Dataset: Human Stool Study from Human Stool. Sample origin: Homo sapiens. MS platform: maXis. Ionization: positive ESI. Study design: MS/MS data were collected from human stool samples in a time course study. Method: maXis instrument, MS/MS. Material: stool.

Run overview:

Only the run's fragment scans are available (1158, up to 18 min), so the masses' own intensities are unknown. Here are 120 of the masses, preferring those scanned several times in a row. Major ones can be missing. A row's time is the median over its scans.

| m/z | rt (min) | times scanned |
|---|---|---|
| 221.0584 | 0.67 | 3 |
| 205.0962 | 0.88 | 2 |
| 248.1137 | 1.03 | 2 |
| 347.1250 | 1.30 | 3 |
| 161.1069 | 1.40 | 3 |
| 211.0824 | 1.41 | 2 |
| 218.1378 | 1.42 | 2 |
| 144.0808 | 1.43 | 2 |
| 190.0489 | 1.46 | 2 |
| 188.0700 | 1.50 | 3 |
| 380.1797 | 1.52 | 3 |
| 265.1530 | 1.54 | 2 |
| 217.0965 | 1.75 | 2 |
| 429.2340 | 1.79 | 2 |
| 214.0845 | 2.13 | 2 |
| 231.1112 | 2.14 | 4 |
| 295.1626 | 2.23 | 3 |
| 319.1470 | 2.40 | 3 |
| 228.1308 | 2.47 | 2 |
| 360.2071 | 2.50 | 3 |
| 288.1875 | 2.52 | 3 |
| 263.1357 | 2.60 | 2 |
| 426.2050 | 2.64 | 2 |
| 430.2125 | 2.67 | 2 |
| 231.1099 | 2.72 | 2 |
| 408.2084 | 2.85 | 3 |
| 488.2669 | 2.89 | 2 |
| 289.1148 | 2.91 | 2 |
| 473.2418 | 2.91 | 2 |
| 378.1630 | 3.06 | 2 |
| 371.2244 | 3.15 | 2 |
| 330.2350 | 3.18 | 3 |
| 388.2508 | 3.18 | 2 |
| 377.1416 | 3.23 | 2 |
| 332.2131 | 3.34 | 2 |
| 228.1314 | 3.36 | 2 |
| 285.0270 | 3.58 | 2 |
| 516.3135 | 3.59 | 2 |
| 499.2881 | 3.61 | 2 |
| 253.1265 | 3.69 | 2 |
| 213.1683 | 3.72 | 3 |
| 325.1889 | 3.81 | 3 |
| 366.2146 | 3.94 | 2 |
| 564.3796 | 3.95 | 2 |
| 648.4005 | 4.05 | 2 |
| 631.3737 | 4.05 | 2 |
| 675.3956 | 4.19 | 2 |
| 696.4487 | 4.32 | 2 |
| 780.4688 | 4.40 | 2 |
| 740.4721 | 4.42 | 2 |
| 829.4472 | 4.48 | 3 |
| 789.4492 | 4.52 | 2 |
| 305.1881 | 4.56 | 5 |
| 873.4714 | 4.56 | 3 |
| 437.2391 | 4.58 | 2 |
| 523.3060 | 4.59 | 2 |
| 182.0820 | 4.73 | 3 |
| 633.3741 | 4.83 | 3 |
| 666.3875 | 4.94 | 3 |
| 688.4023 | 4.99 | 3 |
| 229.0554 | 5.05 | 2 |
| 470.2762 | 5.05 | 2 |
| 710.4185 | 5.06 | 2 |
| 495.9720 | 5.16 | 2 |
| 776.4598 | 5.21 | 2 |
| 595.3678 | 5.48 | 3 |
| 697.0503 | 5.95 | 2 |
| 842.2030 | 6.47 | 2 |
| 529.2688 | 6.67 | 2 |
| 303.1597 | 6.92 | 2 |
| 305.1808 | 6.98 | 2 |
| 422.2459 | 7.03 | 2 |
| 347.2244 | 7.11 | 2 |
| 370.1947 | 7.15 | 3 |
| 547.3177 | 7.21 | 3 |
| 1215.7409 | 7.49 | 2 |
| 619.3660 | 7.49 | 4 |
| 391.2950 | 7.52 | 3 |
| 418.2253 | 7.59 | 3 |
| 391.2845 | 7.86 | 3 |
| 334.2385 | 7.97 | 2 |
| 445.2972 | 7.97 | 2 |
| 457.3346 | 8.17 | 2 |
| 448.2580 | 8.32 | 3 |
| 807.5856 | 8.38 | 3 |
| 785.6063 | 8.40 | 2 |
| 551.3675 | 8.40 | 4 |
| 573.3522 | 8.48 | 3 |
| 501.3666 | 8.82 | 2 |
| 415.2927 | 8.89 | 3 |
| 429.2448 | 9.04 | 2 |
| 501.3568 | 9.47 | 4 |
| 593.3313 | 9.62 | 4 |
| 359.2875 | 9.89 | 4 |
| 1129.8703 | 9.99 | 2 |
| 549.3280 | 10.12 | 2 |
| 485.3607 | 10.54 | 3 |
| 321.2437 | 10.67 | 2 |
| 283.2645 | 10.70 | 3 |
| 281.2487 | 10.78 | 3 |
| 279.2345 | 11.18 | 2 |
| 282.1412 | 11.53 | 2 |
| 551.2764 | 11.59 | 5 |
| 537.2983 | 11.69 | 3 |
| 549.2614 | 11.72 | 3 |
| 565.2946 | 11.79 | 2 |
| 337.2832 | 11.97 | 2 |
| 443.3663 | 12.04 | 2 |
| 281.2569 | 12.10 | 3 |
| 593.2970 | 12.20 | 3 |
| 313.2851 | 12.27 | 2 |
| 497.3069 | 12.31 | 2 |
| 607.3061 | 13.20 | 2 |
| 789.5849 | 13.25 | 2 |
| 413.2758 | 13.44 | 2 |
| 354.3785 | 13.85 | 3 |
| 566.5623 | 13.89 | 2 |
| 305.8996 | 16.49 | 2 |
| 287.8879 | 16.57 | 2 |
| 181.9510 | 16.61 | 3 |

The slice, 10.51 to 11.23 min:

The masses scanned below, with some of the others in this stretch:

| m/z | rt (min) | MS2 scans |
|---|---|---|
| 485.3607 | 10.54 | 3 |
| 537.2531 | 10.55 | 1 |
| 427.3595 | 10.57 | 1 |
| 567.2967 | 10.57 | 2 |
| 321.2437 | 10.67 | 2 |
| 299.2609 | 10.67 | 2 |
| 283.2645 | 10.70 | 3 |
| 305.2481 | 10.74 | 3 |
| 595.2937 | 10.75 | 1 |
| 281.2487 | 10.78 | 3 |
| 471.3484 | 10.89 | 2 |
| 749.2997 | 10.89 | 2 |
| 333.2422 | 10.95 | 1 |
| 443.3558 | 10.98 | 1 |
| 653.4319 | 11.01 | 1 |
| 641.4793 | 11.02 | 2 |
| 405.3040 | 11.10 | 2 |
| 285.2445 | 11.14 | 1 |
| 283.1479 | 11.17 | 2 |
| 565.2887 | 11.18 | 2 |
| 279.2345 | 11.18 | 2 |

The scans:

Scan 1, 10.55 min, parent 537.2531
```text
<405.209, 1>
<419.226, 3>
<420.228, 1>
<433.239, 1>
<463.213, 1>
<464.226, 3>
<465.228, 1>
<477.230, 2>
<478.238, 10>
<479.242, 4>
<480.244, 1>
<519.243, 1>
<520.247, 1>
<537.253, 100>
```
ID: Ion C32H33N4O4+, likely [M+H]+ of C32H32N4O4; structure open.
Candidates for C32H32N4O4 [M+H]+, with the chance of each: CCC1=C(C)C2=CC3=NC(=CC4=NC(=CC5=NC(=CC1=N2)C(C)=C5)C(C)=C4CCC(=O)O)C(CCC(=O)O)=C3C (14%); CCC1=C(C)C2=NC1=CC1=NC(=CC3=NC(=CC4=NC(=C2)C(C)=C4C(=O)O)C(CCC(=O)O)=C3C)C(C)=C1CC (4%); CC1=C(C)C2=NC1=CC1=NC(=CC3=NC(=CC4=NC(=C2)C(C)=C4C)C(C)=C3CCC(=O)O)C(CCC(=O)O)=C1C (in silico) (3%); other (79%)
Assigned peaks: 405.209: C27H25N4+; 463.213: C29H27N4O2+; 464.226: C31H30NO3+; 477.230: C30H29N4O2+; 519.243: C32H31N4O3+; 537.253: precursor

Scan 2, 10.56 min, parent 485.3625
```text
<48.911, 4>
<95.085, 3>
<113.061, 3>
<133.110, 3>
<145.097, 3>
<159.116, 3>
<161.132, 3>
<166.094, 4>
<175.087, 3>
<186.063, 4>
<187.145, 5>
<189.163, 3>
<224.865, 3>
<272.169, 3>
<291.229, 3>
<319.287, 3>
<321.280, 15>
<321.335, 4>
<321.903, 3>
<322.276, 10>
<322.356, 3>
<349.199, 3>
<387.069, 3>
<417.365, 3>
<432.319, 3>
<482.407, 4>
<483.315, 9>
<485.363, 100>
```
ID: Tentative composition C31H49O4+.

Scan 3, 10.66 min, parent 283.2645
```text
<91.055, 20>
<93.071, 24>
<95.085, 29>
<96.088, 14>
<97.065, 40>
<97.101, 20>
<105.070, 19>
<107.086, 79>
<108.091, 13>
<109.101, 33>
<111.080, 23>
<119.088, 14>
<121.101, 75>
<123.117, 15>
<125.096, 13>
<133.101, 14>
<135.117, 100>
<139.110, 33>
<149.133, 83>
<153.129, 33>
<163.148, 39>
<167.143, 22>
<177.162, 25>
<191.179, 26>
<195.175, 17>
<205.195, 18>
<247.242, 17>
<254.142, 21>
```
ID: Tentative composition C18H35O2+. A better scan would help confirm this.
Assigned peaks: 91.055: C7H7+; 93.071: C7H9+; 95.085: C7H11+; 97.065: C6H9O+; 97.101: C7H13+; 105.070: C8H9+; 107.086: C8H11+; 109.101: C8H13+; 111.080: C7H11O+; 121.101: C9H13+; 123.117: C9H15+; 125.096: C8H13O+; 133.101: C10H13+; 135.117: C10H15+; 139.110: C9H15O+; 149.133: C11H17+; 153.129: C10H17O+; 167.143: C11H19O+; 195.175: C13H23O+; 205.195: C15H25+; 247.242: C18H31+

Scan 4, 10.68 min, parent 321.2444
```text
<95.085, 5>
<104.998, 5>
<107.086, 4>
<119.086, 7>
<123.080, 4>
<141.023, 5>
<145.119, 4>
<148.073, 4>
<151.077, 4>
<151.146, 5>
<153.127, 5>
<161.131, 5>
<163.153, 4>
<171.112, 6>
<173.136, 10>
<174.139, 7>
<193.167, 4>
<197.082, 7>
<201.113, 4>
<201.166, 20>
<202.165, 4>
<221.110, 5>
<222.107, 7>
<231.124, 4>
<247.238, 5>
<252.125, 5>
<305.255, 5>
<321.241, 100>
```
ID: Composition C20H33O3+; not identified further. A better scan would help confirm this.

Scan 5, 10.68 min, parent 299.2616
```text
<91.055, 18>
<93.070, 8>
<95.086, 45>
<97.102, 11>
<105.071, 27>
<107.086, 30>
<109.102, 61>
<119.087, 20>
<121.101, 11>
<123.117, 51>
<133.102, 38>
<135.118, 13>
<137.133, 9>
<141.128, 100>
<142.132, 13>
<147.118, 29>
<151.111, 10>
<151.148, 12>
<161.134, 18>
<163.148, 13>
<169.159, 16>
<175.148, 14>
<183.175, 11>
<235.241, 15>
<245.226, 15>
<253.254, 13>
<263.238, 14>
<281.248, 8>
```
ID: Tentatively 10-Oxooctadecanoic acid, CCCCCCCCC(=O)CCCCCCCCC(=O)O (C18H34O3, [M+H]+). A better scan would help confirm this.
Candidates for C18H34O3 [M+H]+, with the chance of each: 10-Oxooctadecanoic acid, CCCCCCCCC(=O)CCCCCCCCC(=O)O (57%); FA 18:1+1O, CCCCCCCCC1OC1CCCCCCCC(=O)O (3%); other (40%)
Assigned peaks: 91.055: C7H7+; 93.070: C7H9+; 95.086: C7H11+; 97.102: C7H13+; 105.071: C8H9+; 107.086: C8H11+; 109.102: C8H13+; 119.087: C9H11+; 121.101: C9H13+; 123.117: C9H15+; 133.102: C10H13+; 135.118: C10H15+; 137.133: C10H17+; 141.128: C9H17O+; 147.118: C11H15+; 151.111: C10H15O+; 151.148: C11H19+; 161.134: C12H17+; 163.148: C12H19+; 169.159: C11H21O+; 183.175: C12H23O+; 235.241: C17H31+; 245.226: C18H29+; 253.254: C17H33O+; 263.238: C18H31O+; 281.248: C18H33O2+

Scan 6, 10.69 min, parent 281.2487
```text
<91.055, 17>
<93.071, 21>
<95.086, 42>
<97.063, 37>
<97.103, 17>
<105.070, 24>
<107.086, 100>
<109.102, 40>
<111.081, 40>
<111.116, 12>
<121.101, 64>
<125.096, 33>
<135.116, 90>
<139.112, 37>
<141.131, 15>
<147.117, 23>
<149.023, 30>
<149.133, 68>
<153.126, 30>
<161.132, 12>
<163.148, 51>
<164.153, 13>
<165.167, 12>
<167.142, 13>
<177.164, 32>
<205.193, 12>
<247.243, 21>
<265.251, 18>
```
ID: Tentative composition C18H33O2+.
Assigned peaks: 91.055: C7H7+; 93.071: C7H9+; 95.086: C7H11+; 97.063: C6H9O+; 105.070: C8H9+; 107.086: C8H11+; 109.102: C8H13+; 111.081: C7H11O+; 111.116: C8H15+; 121.101: C9H13+; 125.096: C8H13O+; 135.116: C10H15+; 139.112: C9H15O+; 147.117: C11H15+; 149.133: C11H17+; 153.126: C10H17O+; 163.148: C12H19+; 167.142: C11H19O+; 177.164: C13H21+; 205.193: C15H25+

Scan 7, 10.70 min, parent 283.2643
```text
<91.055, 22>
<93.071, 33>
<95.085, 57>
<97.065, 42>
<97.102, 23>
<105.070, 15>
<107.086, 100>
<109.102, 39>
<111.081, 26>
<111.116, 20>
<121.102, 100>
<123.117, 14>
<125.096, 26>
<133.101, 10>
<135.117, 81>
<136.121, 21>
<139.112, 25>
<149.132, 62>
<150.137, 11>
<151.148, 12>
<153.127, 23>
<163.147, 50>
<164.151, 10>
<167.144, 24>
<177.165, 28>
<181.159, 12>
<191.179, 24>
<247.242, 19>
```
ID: Tentative composition C18H35O2+. A better scan would help confirm this.
Assigned peaks: 91.055: C7H7+; 93.071: C7H9+; 95.085: C7H11+; 97.065: C6H9O+; 97.102: C7H13+; 105.070: C8H9+; 107.086: C8H11+; 109.102: C8H13+; 111.081: C7H11O+; 111.116: C8H15+; 121.102: C9H13+; 123.117: C9H15+; 125.096: C8H13O+; 133.101: C10H13+; 135.117: C10H15+; 139.112: C9H15O+; 149.132: C11H17+; 151.148: C11H19+; 153.127: C10H17O+; 167.144: C11H19O+; 181.159: C12H21O+; 247.242: C18H31+

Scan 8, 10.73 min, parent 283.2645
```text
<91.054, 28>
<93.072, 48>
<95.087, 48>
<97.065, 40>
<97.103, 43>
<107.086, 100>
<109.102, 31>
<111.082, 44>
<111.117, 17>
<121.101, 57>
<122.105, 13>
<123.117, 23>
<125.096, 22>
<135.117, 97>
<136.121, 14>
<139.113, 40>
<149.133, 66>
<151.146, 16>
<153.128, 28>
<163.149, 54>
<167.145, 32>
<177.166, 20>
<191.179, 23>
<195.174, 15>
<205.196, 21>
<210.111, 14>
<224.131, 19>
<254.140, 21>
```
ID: Tentative composition C18H35O2+. A better scan would help confirm this.
Assigned peaks: 91.054: C7H7+; 93.072: C7H9+; 95.087: C7H11+; 97.065: C6H9O+; 97.103: C7H13+; 107.086: C8H11+; 109.102: C8H13+; 111.082: C7H11O+; 111.117: C8H15+; 121.101: C9H13+; 123.117: C9H15+; 125.096: C8H13O+; 135.117: C10H15+; 139.113: C9H15O+; 149.133: C11H17+; 151.146: C11H19+; 153.128: C10H17O+; 167.145: C11H19O+; 195.174: C13H23O+; 205.196: C15H25+

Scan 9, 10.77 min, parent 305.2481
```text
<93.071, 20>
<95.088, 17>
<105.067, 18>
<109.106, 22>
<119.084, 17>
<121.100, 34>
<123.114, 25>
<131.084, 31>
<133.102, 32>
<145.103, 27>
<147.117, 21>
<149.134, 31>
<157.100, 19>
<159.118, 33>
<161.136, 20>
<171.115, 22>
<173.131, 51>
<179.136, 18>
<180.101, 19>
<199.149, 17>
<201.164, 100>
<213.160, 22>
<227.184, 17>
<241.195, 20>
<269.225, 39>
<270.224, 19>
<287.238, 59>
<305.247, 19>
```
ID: Ion C20H33O2+, likely [M+H]+ of C20H32O2; structure open.
Assigned peaks: 93.071: C7H9+; 119.084: C9H11+; 121.100: C9H13+; 131.084: C10H11+; 133.102: C10H13+; 145.103: C11H13+; 147.117: C11H15+; 149.134: C11H17+; 157.100: C12H13+; 159.118: C12H15+; 173.131: C13H17+; 201.164: C15H21+; 241.195: C18H25+; 269.225: C20H29+; 287.238: C20H31O+; 305.247: precursor

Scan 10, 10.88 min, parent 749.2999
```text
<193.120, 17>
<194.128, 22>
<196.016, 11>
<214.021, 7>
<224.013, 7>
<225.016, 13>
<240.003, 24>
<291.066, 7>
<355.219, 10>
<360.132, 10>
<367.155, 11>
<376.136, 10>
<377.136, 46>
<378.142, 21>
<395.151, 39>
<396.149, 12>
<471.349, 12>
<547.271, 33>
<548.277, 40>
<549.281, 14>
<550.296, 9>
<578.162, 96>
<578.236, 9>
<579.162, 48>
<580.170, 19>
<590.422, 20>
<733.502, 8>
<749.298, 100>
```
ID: Tentatively CC(=CCOc1c2c(cc3occc13)OC1(C=C2)OC(CCC(C)=CCOc2c3ccoc3cc3oc(=O)ccc23)C(C)(C)O1)CCC(O)C(C)(C)O or a related isomer (C42H46O11, [M+Na]+). Class: Coumarins and derivatives.
Candidates for C42H46O11 [M+Na]+, with the chance of each: CC(=CCOc1c2c(cc3occc13)OC1(C=C2)OC(CCC(C)=CCOc2c3ccoc3cc3oc(=O)ccc23)C(C)(C)O1)CCC(O)C(C)(C)O (37%); Paradisin A, CC(=CCOc1c2ccoc2cc2oc(=O)ccc12)CCC(OC(C)(C)C(O)CCC(C)=CCOc1c2ccoc2cc2oc(=O)ccc12)C(C)(C)O (19%); CC(=CCOc1c2c(cc3ccoc13)OC1(C=C2)OC(CCC(C)=CCOc2c3ccoc3cc3oc(=O)ccc23)C(C)(C)O1)CCC(O)C(C)(C)O (4%); other (40%)
Assigned peaks: 193.120: C10H18NaO2+; 749.298: precursor

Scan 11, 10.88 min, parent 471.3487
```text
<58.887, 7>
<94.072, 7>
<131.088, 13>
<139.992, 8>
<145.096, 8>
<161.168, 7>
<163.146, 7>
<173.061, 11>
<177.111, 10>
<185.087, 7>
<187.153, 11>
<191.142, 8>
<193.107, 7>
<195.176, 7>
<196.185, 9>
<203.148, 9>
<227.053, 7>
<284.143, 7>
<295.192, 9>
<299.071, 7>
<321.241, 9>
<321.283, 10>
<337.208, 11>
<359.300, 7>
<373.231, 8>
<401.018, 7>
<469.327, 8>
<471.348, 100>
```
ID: Tentative composition C30H47O4+.

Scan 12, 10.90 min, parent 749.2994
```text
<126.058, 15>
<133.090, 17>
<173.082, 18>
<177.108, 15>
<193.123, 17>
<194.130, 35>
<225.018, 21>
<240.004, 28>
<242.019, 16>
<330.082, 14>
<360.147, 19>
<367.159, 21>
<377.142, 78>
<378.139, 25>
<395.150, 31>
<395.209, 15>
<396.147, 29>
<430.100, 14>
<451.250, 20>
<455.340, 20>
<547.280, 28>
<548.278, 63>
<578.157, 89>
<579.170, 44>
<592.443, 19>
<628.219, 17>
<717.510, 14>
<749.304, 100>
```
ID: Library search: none. Formula candidates: C37H49O16+, score 0.32.

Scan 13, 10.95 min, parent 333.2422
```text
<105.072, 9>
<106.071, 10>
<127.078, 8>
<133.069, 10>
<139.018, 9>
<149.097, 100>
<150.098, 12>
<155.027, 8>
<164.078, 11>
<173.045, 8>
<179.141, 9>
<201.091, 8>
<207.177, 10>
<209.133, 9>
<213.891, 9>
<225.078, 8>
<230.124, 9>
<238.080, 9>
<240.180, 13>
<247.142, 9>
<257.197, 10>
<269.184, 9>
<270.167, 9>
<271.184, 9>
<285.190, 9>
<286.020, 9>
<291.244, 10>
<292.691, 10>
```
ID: Tentative composition C21H33O3+.
Assigned peaks: 149.097: C10H13O+; 207.177: C14H23O+

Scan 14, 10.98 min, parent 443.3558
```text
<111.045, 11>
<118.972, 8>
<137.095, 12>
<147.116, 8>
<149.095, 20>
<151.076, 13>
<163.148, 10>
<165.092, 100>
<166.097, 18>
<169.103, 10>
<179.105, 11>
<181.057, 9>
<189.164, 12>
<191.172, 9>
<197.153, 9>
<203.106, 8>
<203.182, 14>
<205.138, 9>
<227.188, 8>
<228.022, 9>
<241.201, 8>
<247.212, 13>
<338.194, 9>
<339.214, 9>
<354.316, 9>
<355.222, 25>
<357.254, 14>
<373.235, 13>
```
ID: Tentative composition C29H47O3+. A better scan would help confirm this.
Candidates for C29H48O4 [M+H-H2O]+, with the chance of each: 13'-carboxy-alpha-tocopherol, Cc1c(C)c2c(c(C)c1O)CCC(C)(CCCC(C)CCCC(C)CCCC(C)C(=O)O)O2 (11%); other (89%)
Assigned peaks: 111.045: C6H7O2+; 137.095: C9H13O+; 147.116: C11H15+; 149.095: C10H13O+; 151.076: C9H11O2+; 163.148: C12H19+; 165.092: C10H13O2+; 169.103: C13H13+; 179.105: C11H15O2+; 189.164: C14H21+; 197.153: C12H21O2+; 203.106: C13H15O2+

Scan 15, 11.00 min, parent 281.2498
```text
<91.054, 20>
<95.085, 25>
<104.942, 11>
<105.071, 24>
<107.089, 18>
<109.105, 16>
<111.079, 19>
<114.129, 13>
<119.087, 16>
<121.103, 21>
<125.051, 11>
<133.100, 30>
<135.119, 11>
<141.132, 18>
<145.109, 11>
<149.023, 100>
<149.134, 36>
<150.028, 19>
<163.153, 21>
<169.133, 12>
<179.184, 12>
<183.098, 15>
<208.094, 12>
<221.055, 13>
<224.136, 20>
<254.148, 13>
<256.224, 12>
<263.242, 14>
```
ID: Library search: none. No formula scored well. Fragments with one fitting formula: 149.134 C11H17+, 121.103 C9H13+.

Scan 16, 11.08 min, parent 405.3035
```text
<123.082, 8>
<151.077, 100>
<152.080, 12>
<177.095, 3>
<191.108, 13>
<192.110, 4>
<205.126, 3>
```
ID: [M+H]+ of C25H40O4; probably 11'-Carboxy-gamma-chromanol, Cc1c(O)cc2c(c1C)OC(C)(CCCC(C)CCCC(C)CCC(=O)O)CC2 or a near isomer.
Assigned peaks: 123.082: C8H11O+; 151.077: C9H11O2+; 191.108: C12H15O2+

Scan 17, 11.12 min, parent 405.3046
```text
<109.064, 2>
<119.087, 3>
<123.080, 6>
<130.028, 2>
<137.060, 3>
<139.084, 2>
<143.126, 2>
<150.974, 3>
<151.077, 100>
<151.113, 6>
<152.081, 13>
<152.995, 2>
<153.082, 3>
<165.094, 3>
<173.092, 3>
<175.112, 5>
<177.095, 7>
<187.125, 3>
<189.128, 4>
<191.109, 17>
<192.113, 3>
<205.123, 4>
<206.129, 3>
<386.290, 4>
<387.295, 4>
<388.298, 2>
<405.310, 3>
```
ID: Tentatively 11'-Carboxy-gamma-chromanol, Cc1c(O)cc2c(c1C)OC(C)(CCCC(C)CCCC(C)CCC(=O)O)CC2 or a related isomer (C25H40O4, [M+H]+).
Assigned peaks: 123.080: C8H11O+; 151.077: C9H11O2+; 151.113: C10H15O+; 175.112: C12H15O+; 189.128: C13H17O+; 205.123: C13H17O2+

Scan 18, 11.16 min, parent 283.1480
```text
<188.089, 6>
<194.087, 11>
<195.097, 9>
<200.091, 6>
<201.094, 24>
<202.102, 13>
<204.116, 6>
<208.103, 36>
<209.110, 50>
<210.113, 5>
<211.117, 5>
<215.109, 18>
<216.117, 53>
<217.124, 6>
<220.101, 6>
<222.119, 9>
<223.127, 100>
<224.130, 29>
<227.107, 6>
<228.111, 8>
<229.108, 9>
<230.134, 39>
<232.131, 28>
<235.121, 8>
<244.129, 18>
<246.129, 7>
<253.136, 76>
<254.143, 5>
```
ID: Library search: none. Formula candidates: C14H23N2O2S+, score 0.08. Precursor loses CH2O to 253.136, C2H4O2 to 223.127.

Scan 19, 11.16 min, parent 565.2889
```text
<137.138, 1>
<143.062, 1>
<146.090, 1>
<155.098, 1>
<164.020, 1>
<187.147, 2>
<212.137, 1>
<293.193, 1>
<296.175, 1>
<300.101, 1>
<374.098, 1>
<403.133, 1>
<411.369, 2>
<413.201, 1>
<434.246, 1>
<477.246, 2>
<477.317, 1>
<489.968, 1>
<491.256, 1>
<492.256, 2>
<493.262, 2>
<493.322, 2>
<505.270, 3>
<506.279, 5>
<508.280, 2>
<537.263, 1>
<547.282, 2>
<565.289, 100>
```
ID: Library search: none. Formula candidates: C29H45N2O7S+, score 0.09. Precursor loses H2O to 547.282, C2H4O2 to 505.270.

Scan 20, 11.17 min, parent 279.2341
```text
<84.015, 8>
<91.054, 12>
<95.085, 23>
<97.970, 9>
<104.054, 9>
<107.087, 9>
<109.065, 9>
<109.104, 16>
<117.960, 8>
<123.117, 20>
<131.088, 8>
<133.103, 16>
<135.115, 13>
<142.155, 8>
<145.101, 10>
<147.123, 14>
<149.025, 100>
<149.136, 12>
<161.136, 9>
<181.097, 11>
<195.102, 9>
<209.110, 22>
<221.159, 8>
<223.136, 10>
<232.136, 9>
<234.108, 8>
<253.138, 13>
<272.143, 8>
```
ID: Composition C18H31O2+; not identified further. A better scan would help confirm this. Some main peaks are unassigned, so the spectrum may be mixed.

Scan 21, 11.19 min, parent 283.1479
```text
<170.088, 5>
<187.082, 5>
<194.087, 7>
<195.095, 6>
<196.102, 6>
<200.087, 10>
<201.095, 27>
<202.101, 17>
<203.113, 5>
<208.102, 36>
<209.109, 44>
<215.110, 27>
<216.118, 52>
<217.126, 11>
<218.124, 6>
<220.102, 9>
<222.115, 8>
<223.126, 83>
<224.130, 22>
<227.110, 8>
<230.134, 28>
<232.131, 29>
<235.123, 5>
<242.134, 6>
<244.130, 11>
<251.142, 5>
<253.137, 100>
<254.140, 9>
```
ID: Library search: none. Formula candidates: C14H23N2O2S+, score 0.14. Precursor loses CH2O to 253.137, C2H4O2 to 223.126.

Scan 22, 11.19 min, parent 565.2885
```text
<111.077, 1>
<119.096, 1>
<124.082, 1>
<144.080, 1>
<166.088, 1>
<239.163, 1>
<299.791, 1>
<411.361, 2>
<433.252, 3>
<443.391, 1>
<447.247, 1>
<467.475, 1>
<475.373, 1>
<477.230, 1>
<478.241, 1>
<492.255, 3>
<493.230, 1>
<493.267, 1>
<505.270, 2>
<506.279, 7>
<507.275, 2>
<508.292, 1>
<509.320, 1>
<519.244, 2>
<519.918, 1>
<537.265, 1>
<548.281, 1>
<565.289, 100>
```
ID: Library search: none. No formula scored well. Precursor loses C2H6O to 519.244, C2H4O2 to 505.270.

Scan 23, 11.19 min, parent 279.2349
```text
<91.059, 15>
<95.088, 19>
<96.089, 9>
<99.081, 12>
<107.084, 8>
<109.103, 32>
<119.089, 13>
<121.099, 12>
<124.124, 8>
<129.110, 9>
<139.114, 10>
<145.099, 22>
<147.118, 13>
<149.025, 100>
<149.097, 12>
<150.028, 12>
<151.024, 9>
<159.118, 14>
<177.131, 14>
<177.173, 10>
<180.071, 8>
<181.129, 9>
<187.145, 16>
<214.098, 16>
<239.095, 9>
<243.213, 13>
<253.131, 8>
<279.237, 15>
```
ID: Tentative composition C18H31O2+. A better scan would help confirm this. Some main peaks are unassigned, so the spectrum may be mixed.

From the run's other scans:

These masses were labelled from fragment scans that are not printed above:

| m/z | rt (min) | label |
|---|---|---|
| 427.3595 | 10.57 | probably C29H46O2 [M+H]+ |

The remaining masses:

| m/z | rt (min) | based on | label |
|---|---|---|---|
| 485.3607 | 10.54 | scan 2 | tentatively C31H49O4+ |
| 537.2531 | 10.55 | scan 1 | probably C32H32N4O4 [M+H]+ |
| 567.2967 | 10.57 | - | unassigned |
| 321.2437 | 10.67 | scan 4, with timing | probably C20H33O3+, though it may just be [M+Na]+ of the molecule that gives 299.2609 (tentatively 10-Oxooctadecanoic acid) |
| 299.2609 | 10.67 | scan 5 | tentatively 10-Oxooctadecanoic acid, C18H34O3 [M+H]+ |
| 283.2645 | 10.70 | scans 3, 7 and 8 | tentatively C18H35O2+ |
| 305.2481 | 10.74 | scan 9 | probably C20H32O2 [M+H]+ |
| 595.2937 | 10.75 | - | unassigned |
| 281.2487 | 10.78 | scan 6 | tentatively C18H33O2+ |
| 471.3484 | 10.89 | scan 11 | tentatively C30H47O4+ |
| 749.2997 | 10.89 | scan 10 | tentatively CC(=CCOc1c2c(cc3occc13)OC1(C=C2)OC(CCC(C)=CCOc2c3ccoc3cc3oc(=O)ccc23)C(C)(C)O1)CCC(O)C(C)(C)O or an isomer, C42H46O11 [M+Na]+ |
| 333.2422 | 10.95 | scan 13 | tentatively C21H33O3+ |
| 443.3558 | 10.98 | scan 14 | tentatively C29H47O3+ |
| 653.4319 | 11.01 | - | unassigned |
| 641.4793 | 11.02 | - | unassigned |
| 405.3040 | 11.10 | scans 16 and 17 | likely 11'-Carboxy-gamma-chromanol or an isomer, C25H40O4 [M+H]+ |
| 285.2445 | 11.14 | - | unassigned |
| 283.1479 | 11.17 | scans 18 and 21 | unassigned |
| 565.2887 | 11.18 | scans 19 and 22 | unassigned |
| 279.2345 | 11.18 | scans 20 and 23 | probably C18H31O2+ (the spectrum may be mixed) |